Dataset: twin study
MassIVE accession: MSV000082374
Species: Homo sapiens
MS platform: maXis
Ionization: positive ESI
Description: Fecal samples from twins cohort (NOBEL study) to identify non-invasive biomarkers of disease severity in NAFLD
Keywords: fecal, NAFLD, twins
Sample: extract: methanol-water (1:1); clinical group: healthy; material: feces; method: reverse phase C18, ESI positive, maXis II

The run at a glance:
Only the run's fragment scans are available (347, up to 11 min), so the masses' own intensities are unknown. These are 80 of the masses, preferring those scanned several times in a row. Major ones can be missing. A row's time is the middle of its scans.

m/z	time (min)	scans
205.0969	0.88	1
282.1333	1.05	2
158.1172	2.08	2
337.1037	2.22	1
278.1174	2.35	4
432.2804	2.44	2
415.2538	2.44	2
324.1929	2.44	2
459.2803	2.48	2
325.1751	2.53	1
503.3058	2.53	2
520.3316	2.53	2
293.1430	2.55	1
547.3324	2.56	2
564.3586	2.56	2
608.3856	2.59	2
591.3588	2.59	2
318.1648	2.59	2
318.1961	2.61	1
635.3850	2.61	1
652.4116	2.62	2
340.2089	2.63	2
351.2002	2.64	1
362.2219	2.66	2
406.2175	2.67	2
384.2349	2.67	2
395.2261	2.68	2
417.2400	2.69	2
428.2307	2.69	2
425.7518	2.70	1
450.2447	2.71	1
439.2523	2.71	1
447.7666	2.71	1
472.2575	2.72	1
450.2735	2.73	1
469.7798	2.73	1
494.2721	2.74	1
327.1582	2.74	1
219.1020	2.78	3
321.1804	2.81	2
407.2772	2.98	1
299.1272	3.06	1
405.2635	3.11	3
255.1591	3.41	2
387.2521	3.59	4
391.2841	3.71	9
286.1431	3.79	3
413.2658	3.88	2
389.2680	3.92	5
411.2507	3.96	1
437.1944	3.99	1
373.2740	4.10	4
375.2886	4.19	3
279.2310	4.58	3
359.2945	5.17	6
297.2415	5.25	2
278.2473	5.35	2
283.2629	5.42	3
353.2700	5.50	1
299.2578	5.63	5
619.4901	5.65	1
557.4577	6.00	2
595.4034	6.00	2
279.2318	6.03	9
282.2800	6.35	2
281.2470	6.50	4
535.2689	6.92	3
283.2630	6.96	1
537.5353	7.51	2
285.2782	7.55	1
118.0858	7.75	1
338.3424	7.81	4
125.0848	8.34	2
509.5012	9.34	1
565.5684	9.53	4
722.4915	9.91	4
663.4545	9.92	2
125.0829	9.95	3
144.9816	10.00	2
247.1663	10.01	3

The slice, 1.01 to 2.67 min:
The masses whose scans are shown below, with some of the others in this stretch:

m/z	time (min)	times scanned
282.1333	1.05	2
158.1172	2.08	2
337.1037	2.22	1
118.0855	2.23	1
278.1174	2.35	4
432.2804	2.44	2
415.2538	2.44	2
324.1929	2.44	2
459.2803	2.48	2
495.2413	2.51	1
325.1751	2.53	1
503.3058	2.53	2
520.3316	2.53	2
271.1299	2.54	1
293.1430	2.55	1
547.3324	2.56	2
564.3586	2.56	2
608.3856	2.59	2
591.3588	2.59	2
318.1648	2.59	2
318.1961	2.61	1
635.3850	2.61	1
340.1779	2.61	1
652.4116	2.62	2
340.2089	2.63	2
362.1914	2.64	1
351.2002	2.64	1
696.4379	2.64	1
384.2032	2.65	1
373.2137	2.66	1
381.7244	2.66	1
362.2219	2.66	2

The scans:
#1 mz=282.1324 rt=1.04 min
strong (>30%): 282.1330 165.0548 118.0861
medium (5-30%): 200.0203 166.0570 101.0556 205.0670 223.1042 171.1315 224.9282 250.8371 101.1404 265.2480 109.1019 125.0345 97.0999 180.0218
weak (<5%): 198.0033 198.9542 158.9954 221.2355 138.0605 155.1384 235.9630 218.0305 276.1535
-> Composition C14H20NO5+; not identified further. A better scan would help confirm this.

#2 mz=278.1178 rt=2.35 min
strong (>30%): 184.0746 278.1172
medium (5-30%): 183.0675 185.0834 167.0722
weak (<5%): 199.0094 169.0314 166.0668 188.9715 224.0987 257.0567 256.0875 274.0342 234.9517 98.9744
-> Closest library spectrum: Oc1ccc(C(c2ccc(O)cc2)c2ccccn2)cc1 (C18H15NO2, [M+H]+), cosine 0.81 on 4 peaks; too weak to name it. Candidate ion formulas, none certain: C18H16NO2+, score 0.80. If right, neutral C18H15NO2, [M+H]+.

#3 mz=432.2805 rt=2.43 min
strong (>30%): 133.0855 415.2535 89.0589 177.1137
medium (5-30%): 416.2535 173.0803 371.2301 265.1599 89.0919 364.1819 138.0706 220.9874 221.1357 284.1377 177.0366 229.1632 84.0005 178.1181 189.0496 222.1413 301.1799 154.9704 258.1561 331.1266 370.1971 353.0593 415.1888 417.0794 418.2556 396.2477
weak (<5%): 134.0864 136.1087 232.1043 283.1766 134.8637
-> Composition C18H42NO10+; not identified further. Another ion of the same compound would help confirm this.
Peak assignments: 415.2535: C18H39O10+ (NH3 lost) | 177.1137: C11H15NO+• | 173.0803: C8H13O4+ | 133.0855: C6H13O3+ | 89.0589: C4H9O2+

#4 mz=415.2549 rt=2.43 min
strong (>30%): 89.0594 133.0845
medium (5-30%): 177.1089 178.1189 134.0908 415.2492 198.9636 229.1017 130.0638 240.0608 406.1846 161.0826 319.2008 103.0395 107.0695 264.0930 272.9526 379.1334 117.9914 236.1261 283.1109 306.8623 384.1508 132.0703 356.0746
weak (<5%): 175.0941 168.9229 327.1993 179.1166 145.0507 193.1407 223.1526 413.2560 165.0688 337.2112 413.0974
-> [M+H]+ of C18H38O10, probably Nonaethylene glycol, OCCOCCOCCOCCOCCOCCOCCOCCOCCO.
Peak assignments: 415.2492: C18H39O10+ precursor | 327.1993: C14H31O8+ (*OCCOCCOCCOCCOCCOCCOCCO) | 133.0845: C6H13O3+ (*CCOCCOCCO) | 107.0695: C4H11O3+ (*OCCOCCO) | 103.0395: C4H7O3+ | 89.0594: C4H9O2+ (*CCOCCO)
Structure candidates for C18H38O10 [M+H]+, most likely first: Nonaethylene glycol, OCCOCCOCCOCCOCCOCCOCCOCCOCCO, p=0.79 | other, p=0.21

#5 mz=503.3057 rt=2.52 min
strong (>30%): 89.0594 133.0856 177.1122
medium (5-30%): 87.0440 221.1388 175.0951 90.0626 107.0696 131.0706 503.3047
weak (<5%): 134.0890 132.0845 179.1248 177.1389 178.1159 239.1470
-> Level 2: undecaethylene glycol | C22H46O12 | [M+H]+ | OCCOCCOCCOCCOCCOCCOCCOCCOCCOCCOCCO A positional isomer or stereoisomer could give the same spectrum.
Peak assignments: 503.3047: C22H47O12+ precursor | 239.1470: C10H23O6+ (*OCCOCCOCCOCCOCCO) | 221.1388: C10H21O5+ (*CCOCCOCCOCCOCCO) | 177.1122: C8H17O4+ (*CCOCCOCCOCCO) | 175.0951: C8H15O4+ | 133.0856: C6H13O3+ (*CCOCCOCCO) | 131.0706: C6H11O3+ | 107.0696: C4H11O3+ (*OCCOCCO) | 89.0594: C4H9O2+ (*CCOCCO) | 87.0440: C4H7O2+

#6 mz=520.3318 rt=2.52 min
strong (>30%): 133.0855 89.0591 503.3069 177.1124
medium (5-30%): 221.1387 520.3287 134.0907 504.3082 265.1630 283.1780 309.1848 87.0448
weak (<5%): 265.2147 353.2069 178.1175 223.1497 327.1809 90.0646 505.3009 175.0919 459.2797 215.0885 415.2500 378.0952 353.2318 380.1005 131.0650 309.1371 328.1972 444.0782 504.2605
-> Appears at about the same time as scan 5, and the two masses fit one molecule, C22H46O12, as [M+H]+ there and [M+NH4]+ here. C22H46O12, [M+NH4]+: undecaethylene glycol or an isomer (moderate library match). OCCOCCOCCOCCOCCOCCOCCOCCOCCOCCOCCO.
Peak assignments: 520.3287: C22H50NO12+ precursor | 503.3069: C22H47O12+ (NH3 lost) | 221.1387: C10H21O5+ | 177.1124: C8H17O4+ | 133.0855: C6H13O3+ | 89.0591: C4H9O2+

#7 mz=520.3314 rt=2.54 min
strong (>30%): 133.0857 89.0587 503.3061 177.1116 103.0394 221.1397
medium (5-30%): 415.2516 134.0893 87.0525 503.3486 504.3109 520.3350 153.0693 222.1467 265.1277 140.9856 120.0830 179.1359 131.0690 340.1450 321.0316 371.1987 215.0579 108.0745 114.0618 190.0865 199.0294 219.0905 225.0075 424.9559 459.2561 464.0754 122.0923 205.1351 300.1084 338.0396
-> Appears at about the same time as scan 5, and the two masses fit one molecule, C22H46O12, as [M+H]+ there and [M+NH4]+ here. That would make the ion C22H50NO12+.
Peak assignments: 520.3350: C22H50NO12+ precursor | 503.3061: C22H47O12+ (NH3 lost) | 415.2516: C18H39O10+ | 265.1277: C11H21O7+ | 222.1467: C13H20NO2+ | 221.1397: C13H19NO2+• | 190.0865: C11H12NO2+ | 177.1116: C8H17O4+ | 153.0693: C12H9+ | 133.0857: C6H13O3+ | 131.0690: C6H11O3+ | 103.0394: C4H7O3+ | 89.0587: C4H9O2+

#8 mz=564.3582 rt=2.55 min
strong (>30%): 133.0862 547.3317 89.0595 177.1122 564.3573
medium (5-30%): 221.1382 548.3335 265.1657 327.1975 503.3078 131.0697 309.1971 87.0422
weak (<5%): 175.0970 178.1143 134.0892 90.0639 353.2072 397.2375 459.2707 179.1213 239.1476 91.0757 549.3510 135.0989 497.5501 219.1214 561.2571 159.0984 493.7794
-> Tentative: dodecaethylene glycol (C24H50O13, [M+NH4]+), OCCOCCOCCOCCOCCOCCOCCOCCOCCOCCOCCOCCO, or a close isomer.
Peak assignments: 564.3573: C24H54NO13+ precursor | 547.3317: C24H51O13+ (NH3 lost) | 221.1382: C10H21O5+ | 177.1122: C8H17O4+ | 133.0862: C6H13O3+ | 131.0697: C6H11O3+ | 91.0757: C4H11O2+ | 89.0595: C4H9O2+

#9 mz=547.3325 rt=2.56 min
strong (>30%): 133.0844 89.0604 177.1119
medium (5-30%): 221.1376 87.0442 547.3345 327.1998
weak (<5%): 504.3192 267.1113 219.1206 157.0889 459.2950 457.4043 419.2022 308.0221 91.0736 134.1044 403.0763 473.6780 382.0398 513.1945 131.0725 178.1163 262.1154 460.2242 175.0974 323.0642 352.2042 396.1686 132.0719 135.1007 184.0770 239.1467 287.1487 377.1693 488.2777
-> Comes out with scan 8, and the two masses fit one molecule, C24H50O13, as [M+NH4]+ there and [M+H]+ here. That would make the ion C24H51O13+.
Peak assignments: 547.3345: C24H51O13+ precursor | 327.1998: C14H31O8+ | 221.1376: C10H21O5+ | 219.1206: C10H19O5+ | 177.1119: C8H17O4+ | 133.0844: C6H13O3+ | 89.0604: C4H9O2+ | 87.0442: C4H7O2+

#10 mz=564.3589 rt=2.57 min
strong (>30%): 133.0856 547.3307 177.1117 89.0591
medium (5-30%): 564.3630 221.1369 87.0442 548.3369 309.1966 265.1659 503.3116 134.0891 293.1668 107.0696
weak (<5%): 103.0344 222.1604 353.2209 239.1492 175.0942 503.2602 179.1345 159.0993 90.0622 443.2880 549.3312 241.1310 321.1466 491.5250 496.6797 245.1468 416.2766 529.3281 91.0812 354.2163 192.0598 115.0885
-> C24H50O13, [M+NH4]+: dodecaethylene glycol or an isomer (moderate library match). C(COCCOCCOCCOCCOCCOCCOCCOCCOCCOCCO)OCCO. Compound class: Organic oxygen compounds / Organooxygen compounds.
Peak assignments: 564.3630: C24H54NO13+ precursor | 547.3307: C24H51O13+ (NH3 lost) | 221.1369: C10H21O5+ | 177.1117: C8H17O4+ | 133.0856: C6H13O3+ | 89.0591: C4H9O2+ | 87.0442: C4H7O2+

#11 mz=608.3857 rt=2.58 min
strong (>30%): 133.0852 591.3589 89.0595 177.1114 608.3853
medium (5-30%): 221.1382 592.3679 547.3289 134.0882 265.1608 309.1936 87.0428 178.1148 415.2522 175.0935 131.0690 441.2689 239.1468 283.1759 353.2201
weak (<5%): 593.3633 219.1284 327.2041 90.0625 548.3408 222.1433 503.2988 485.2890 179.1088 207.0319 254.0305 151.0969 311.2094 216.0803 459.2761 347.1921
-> Tentative: HO-PEG13-OH (C26H54O14, [M+NH4]+), OCCOCCOCCOCCOCCOCCOCCOCCOCCOCCOCCOCCOCCO, or a close isomer.
Peak assignments: 608.3853: C26H58NO14+ precursor | 221.1382: C10H21O5+ | 177.1114: C8H17O4+ | 133.0852: C6H13O3+ | 89.0595: C4H9O2+ | 87.0428: C4H7O2+

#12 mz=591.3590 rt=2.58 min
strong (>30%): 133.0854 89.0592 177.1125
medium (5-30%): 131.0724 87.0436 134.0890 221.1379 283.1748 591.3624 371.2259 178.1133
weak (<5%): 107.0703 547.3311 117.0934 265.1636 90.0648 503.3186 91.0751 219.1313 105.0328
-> Appears at about the same time as scan 11, and the two masses fit one molecule, C26H54O14, as [M+NH4]+ there and [M+H]+ here. Level 3: C26H54O14 | [M+H]+ | HO-PEG13-OH or isomer | C(CO)OCCOCCOCCOCCOCCOCCOCCOCCOCCOCCOCCOCCO.
Peak assignments: 591.3624: C26H55O14+ precursor | 265.1636: C12H25O6+ | 221.1379: C10H21O5+ | 177.1125: C8H17O4+ | 133.0854: C6H13O3+ | 89.0592: C4H9O2+ | 87.0436: C4H7O2+

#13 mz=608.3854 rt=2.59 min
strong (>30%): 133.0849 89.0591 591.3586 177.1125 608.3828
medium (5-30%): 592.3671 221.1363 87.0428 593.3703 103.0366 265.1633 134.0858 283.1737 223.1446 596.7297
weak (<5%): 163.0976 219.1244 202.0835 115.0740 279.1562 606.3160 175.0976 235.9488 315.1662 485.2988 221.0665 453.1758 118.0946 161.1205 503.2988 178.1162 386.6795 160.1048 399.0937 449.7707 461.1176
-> [M+NH4]+ of C26H54O14. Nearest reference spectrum HO-PEG13-OH, OCCOCCOCCOCCOCCOCCOCCOCCOCCOCCOCCOCCOCCO; the fit is partial, so an isomer is as likely.
Peak assignments: 608.3828: C26H58NO14+ precursor | 265.1633: C12H25O6+ | 221.1363: C10H21O5+ | 177.1125: C8H17O4+ | 133.0849: C6H13O3+ | 89.0591: C4H9O2+ | 87.0428: C4H7O2+

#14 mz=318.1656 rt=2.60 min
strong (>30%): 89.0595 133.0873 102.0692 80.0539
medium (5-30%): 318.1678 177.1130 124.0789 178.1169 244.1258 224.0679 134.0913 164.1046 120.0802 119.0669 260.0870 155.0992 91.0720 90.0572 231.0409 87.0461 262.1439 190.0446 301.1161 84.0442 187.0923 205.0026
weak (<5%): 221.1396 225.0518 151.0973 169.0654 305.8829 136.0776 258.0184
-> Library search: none. No confident formula. Low-mass fragments fit 120.0802 C8H10N+, 89.0595 C4H9O2+, 84.0442 C4H6NO+. Often a marker: 89.0595 (polyethylene glycol unit); isomers are possible.

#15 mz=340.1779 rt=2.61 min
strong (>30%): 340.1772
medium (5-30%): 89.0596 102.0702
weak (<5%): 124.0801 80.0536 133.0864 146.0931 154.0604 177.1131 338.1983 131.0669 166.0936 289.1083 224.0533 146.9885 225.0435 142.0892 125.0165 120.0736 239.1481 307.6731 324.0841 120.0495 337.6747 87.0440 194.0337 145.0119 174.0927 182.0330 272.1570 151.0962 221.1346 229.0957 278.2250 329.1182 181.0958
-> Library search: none. No confident formula. Low-mass fragments fit 133.0864 C6H13O3+, 89.0596 C4H9O2+, 87.0440 C4H7O2+. Often a marker: 133.0864 (polyethylene glycol unit), 89.0596 (polyethylene glycol unit); isomers are possible.

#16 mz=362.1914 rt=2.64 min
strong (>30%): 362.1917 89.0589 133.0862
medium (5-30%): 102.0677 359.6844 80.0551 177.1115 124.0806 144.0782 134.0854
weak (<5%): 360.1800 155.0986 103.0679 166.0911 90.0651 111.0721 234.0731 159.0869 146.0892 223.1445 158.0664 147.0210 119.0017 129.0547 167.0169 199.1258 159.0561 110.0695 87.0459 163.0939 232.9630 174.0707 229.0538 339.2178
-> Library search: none. No confident formula. Low-mass fragments fit 133.0862 C6H13O3+, 89.0589 C4H9O2+. Often a marker: 133.0862 (polyethylene glycol unit), 89.0589 (polyethylene glycol unit); isomers are possible.

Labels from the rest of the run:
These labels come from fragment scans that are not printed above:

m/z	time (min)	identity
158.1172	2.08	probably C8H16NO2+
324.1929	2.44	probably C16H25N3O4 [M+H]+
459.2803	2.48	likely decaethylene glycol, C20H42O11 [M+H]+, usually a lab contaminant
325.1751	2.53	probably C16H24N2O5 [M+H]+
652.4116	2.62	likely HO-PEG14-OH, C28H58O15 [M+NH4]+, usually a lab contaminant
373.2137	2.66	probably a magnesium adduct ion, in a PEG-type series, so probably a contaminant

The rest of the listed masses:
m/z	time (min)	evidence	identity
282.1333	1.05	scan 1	probably C14H20NO5+
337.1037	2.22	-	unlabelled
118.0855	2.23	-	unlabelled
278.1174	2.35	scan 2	unlabelled
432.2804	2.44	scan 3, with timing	probably [M+NH4]+ of the molecule that gives 415.2538 (likely Nonaethylene glycol), usually a lab contaminant
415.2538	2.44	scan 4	likely Nonaethylene glycol, C18H38O10 [M+H]+, usually a lab contaminant
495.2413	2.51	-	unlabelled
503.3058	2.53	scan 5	putatively undecaethylene glycol, C22H46O12 [M+H]+, usually a lab contaminant
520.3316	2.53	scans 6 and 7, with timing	probably [M+NH4]+ of the molecule that gives 503.3058 (putatively undecaethylene glycol), usually a lab contaminant
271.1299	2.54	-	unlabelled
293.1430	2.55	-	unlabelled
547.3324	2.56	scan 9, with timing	probably [M+H]+ of the molecule that gives 564.3586 (tentatively dodecaethylene glycol or an isomer), usually a lab contaminant
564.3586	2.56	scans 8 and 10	tentatively dodecaethylene glycol or an isomer, C24H50O13 [M+NH4]+, usually a lab contaminant
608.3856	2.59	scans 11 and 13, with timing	probably [M+NH4]+ of the molecule that gives 591.3588 (tentatively HO-PEG13-OH or an isomer), usually a lab contaminant
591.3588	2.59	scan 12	tentatively HO-PEG13-OH or an isomer, C26H54O14 [M+H]+, usually a lab contaminant
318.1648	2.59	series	probably a PEG-type polymer or detergent, in a series 44.026 Da apart in neutral mass
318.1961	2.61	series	probably a PEG-type polymer or detergent, in a series 44.026 Da apart in neutral mass
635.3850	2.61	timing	probably [M+H]+ of the molecule that gives 652.4116 (likely HO-PEG14-OH), usually a lab contaminant
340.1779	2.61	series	probably a PEG-type polymer or detergent, in a series 44.026 Da apart in neutral mass
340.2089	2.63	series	probably a PEG-type polymer or detergent, in a series 44.026 Da apart in neutral mass
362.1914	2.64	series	probably a PEG-type polymer or detergent, in a series 44.026 Da apart in neutral mass
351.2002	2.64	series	probably a PEG-type polymer or detergent, in a series 44.026 Da apart in neutral mass
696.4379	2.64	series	probably a PEG-type polymer or detergent, in a series 44.026 Da apart in neutral mass
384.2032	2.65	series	probably a PEG-type polymer or detergent, in a series 44.026 Da apart in neutral mass
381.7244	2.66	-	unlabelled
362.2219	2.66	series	probably a PEG-type polymer or detergent, in a series 44.026 Da apart in neutral mass

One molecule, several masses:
- At 2.44 min, 2 masses probably come from one molecule, likely Nonaethylene glycol (C18H38O10), usually a lab contaminant: 415.2538 [M+H]+ and 432.2804 [M+NH4]+.
- At 2.53 min, 2 masses probably come from one molecule, putatively undecaethylene glycol (C22H46O12), usually a lab contaminant: 503.3058 [M+H]+ and 520.3316 [M+NH4]+.
- At 2.56 min, 2 masses probably come from one molecule, tentatively dodecaethylene glycol or an isomer (C24H50O13), usually a lab contaminant: 564.3586 [M+NH4]+ and 547.3324 [M+H]+.
- At 2.59 min, 2 masses probably come from one molecule, tentatively HO-PEG13-OH or an isomer (C26H54O14), usually a lab contaminant: 591.3588 [M+H]+ and 608.3856 [M+NH4]+.
- At 2.62 min, 2 masses probably come from one molecule, likely HO-PEG14-OH (C28H58O15), usually a lab contaminant: 652.4116 [M+NH4]+ and 635.3850 [M+H]+.